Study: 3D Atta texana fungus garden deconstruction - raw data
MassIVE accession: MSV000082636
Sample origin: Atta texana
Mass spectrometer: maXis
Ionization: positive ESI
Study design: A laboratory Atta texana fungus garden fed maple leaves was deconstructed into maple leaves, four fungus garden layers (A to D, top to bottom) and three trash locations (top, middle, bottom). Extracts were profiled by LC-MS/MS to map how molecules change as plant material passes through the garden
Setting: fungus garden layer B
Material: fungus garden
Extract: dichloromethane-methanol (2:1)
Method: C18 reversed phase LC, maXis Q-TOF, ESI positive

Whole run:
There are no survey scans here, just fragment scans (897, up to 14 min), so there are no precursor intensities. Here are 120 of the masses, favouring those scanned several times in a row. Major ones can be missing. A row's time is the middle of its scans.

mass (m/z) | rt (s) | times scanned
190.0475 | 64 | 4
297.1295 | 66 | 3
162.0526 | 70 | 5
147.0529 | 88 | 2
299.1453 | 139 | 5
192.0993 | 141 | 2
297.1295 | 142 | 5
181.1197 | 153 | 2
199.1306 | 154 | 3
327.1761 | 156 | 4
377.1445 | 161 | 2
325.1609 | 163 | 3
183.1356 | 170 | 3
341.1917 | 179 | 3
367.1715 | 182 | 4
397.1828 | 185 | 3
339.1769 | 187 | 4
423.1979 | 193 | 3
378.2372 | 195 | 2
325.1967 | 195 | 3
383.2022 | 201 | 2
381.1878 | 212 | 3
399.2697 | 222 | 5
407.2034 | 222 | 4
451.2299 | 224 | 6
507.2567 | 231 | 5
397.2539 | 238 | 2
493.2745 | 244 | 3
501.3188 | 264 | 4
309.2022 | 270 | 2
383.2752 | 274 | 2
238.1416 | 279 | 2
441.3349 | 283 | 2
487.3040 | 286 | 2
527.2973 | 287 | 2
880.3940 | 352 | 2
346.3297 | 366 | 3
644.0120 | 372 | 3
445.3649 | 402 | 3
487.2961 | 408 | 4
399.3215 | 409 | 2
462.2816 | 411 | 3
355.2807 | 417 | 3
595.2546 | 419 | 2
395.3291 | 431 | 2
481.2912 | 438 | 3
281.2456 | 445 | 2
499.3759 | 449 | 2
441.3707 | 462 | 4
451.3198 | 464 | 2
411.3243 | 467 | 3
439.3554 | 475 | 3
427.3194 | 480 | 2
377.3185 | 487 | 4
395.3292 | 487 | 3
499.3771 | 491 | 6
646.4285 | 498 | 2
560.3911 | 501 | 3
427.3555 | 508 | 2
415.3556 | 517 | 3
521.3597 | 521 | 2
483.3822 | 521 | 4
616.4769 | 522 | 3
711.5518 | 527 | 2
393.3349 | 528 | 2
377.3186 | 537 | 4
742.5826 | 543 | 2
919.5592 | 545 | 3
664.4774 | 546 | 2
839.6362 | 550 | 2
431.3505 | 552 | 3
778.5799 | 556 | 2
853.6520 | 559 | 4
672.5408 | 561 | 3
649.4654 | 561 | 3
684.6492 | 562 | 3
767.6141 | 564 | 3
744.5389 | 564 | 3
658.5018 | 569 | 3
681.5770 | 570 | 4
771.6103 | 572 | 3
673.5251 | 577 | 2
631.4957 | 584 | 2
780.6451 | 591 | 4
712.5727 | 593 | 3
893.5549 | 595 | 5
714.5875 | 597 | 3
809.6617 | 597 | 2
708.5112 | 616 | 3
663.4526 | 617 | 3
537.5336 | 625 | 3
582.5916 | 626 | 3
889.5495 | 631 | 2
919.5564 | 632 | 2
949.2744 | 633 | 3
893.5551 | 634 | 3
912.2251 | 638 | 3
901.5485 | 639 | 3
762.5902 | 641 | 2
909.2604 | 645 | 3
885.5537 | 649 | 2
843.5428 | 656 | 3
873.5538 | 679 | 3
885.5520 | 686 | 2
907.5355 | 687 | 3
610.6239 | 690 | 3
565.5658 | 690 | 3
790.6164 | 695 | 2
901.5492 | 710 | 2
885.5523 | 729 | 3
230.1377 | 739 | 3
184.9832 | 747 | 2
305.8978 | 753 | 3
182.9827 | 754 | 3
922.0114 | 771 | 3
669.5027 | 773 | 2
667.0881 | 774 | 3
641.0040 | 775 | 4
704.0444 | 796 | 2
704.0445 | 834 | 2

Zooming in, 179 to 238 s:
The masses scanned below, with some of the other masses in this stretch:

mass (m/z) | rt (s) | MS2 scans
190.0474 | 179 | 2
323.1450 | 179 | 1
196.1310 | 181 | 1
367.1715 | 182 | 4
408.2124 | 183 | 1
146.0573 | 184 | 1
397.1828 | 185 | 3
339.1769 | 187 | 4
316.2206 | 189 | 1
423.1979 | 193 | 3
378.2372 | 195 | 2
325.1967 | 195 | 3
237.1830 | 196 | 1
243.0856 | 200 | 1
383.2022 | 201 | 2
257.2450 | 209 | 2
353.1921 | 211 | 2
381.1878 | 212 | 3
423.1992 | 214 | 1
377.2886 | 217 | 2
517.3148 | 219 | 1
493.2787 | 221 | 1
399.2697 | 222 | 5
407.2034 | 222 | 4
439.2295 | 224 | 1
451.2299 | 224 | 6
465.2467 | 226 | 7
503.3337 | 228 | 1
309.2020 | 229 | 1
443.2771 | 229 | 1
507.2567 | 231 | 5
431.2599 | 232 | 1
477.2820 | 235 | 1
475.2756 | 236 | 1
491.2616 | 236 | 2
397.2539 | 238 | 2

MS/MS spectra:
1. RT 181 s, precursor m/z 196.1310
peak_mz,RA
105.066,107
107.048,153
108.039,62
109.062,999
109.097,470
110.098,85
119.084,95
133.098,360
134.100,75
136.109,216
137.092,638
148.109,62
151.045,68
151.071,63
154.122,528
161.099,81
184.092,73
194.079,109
Mass differences fit C2H4O2 to 136.109.

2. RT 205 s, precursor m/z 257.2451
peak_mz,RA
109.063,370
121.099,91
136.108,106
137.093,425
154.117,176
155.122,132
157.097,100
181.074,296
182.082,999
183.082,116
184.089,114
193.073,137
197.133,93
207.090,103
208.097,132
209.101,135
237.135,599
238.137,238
Unknown.

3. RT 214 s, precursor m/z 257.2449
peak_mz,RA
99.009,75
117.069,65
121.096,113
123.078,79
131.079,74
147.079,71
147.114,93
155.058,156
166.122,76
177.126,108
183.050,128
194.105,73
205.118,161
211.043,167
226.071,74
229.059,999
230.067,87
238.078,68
No confident match or formula.

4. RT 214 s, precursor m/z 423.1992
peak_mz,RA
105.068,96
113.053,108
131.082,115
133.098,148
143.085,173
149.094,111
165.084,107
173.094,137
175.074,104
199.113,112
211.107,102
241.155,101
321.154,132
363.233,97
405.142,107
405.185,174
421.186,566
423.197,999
Ion formula probably C20H32NaO8+. A better scan would help confirm this.

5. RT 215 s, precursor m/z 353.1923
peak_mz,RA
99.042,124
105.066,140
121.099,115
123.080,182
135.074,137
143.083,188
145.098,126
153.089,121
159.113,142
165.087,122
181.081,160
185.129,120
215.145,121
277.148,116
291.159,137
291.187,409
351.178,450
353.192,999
Ion formula probably C17H30NaO6+. A better scan would help confirm this.

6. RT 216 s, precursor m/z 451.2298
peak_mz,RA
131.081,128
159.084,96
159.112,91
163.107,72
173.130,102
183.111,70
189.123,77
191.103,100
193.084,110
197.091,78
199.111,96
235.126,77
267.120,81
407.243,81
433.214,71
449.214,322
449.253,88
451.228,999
Ion formula probably C22H36NaO8+. A better scan would help confirm this.

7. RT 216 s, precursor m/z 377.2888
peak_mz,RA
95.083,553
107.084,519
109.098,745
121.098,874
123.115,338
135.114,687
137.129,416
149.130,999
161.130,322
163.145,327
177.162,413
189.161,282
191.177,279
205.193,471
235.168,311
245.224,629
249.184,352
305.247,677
Ion formula probably C20H41O6+. This ion alone may not settle the call. Much of the strong signal is not assigned to this ion.

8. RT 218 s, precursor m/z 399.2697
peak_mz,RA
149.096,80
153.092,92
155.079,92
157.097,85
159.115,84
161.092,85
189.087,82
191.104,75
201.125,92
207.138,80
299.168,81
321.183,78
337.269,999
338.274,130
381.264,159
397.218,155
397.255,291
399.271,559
Ion C20H40NaO6+, likely [M+Na]+ of C20H40O6; structure open. A better scan would help confirm this. (p = 0.83)

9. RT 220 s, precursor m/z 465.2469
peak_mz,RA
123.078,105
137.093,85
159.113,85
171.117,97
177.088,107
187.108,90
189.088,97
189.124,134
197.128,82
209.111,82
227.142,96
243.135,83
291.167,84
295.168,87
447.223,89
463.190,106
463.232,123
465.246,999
Ion formula probably C23H38NaO8+. A better scan would help confirm this. (p = 0.80)

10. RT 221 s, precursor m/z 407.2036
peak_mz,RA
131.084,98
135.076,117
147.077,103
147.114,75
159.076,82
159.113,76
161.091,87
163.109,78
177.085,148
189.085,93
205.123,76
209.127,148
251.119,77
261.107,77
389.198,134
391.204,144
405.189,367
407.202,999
Low-mass fragments fit 159.113 C7H15N2O2+, 159.076 C6H11N2O3+.

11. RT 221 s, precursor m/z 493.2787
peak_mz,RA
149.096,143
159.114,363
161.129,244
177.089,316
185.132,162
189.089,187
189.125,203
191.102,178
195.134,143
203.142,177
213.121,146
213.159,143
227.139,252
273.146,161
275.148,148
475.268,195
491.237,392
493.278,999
Mass differences fit H2O to 475.268. Ion formula probably C27H41O8+. A better scan would help confirm this. Much of the strong signal is not assigned to this ion.

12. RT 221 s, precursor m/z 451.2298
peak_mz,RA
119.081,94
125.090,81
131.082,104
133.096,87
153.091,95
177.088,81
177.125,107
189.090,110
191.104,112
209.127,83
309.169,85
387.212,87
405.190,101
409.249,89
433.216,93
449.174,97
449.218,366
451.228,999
Low-mass fragments fit 133.096 C5H13N2O2+, 119.081 C4H11N2O2+.

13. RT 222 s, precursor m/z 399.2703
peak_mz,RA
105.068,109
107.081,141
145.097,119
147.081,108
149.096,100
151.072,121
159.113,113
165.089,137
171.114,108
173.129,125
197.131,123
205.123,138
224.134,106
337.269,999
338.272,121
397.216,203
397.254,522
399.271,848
Ion formula probably C20H40NaO6+. A better scan would help confirm this.

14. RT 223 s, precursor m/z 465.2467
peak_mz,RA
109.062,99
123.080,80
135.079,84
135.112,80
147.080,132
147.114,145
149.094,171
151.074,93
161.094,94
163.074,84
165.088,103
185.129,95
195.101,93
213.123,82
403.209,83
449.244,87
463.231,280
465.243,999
Ion formula probably C23H38NaO8+. A better scan would help confirm this.

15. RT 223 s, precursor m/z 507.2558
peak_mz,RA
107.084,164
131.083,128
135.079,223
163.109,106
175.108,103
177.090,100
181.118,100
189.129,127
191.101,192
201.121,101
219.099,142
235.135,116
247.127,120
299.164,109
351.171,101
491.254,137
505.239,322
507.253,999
Unknown.

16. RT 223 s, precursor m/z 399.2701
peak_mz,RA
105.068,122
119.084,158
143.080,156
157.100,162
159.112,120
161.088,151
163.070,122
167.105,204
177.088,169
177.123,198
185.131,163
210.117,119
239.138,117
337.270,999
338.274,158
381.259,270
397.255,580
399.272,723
Mass differences fit H2O to 381.259. Ion C20H40NaO6+, likely [M+Na]+ of C20H40O6; structure open. A better scan would help confirm this. (p = 0.79)

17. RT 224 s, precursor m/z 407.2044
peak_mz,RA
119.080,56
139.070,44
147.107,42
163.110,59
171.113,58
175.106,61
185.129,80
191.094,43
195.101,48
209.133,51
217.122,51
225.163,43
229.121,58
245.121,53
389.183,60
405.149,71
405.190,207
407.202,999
Ion formula probably C20H32NaO7+. A better scan would help confirm this.

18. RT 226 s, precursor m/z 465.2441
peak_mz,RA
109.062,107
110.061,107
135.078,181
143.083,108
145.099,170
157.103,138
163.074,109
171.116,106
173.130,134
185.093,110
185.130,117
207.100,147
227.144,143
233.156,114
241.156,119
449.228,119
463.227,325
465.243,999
Ion formula probably C23H38NaO8+. A better scan would help confirm this.

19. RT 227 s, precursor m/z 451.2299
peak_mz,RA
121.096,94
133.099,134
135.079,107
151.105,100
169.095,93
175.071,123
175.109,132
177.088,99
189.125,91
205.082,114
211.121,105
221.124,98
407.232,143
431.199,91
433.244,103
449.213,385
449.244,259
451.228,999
The ion is C22H36NaO8+. A better scan would help confirm this.

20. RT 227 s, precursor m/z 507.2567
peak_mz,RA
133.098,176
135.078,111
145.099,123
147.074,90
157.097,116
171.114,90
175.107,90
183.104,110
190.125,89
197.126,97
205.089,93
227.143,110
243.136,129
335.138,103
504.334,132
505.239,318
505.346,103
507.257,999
Ion formula probably C27H39O9+. A better scan would help confirm this.

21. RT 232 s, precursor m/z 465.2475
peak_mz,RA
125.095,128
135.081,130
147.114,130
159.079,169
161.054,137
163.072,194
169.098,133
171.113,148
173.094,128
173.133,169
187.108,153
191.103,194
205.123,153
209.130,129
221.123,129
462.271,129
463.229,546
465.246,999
The ion is C25H37O8+. A better scan would help confirm this.

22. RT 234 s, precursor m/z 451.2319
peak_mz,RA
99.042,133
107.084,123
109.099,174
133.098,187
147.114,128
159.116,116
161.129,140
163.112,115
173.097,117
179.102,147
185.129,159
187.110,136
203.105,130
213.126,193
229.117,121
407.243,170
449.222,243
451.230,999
Mass differences fit CO2 to 407.243. Ion formula probably C24H35O8+. A better scan would help confirm this.

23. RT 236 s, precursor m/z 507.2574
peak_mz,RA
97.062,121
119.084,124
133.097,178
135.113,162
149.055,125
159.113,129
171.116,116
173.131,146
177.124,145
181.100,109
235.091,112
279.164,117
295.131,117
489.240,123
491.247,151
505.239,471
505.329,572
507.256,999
Ion formula probably C27H39O9+. A better scan would help confirm this. Much of the strong signal is not assigned to this ion.

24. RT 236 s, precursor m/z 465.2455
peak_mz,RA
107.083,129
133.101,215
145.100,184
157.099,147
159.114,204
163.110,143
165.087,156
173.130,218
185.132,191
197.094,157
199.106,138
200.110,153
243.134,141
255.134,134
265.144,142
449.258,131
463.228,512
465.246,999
Ion formula probably C23H38NaO8+.

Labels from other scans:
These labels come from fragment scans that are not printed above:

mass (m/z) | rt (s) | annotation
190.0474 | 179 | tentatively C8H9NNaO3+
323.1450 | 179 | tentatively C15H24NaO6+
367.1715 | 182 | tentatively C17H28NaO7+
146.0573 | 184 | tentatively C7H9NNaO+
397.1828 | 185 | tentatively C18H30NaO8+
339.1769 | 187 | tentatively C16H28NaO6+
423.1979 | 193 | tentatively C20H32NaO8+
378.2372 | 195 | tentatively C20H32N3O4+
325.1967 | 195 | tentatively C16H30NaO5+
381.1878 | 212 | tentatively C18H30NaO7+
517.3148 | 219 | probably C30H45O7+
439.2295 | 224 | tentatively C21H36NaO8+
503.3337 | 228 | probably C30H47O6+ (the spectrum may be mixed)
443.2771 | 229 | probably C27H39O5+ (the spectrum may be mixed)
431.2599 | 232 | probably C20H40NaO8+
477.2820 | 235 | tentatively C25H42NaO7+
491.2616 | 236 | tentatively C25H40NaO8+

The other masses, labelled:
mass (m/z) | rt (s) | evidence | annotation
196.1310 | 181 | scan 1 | unknown
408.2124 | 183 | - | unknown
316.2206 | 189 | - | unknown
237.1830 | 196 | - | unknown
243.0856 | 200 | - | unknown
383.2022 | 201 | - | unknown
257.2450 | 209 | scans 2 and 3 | unknown
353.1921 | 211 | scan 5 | tentatively C17H30NaO6+
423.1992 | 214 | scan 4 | tentatively C20H32NaO8+
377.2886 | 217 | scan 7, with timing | probably [M+H]+ of the molecule that gives 399.2697 (C20H40O6)
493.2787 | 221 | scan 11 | tentatively C27H41O8+ (the spectrum may be mixed)
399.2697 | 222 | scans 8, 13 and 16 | probably C20H40O6 [M+Na]+
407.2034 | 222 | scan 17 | tentatively C20H32NaO7+
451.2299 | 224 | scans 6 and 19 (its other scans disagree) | tentatively C22H36NaO8+
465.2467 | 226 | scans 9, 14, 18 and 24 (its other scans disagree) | tentatively C23H38NaO8+
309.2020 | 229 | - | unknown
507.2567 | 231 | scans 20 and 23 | tentatively C27H39O9+
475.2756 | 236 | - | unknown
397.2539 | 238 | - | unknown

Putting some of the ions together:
- At 222 s, 2 masses probably come from one molecule, C20H40O6: 399.2697 [M+Na]+ and 377.2886 [M+H]+.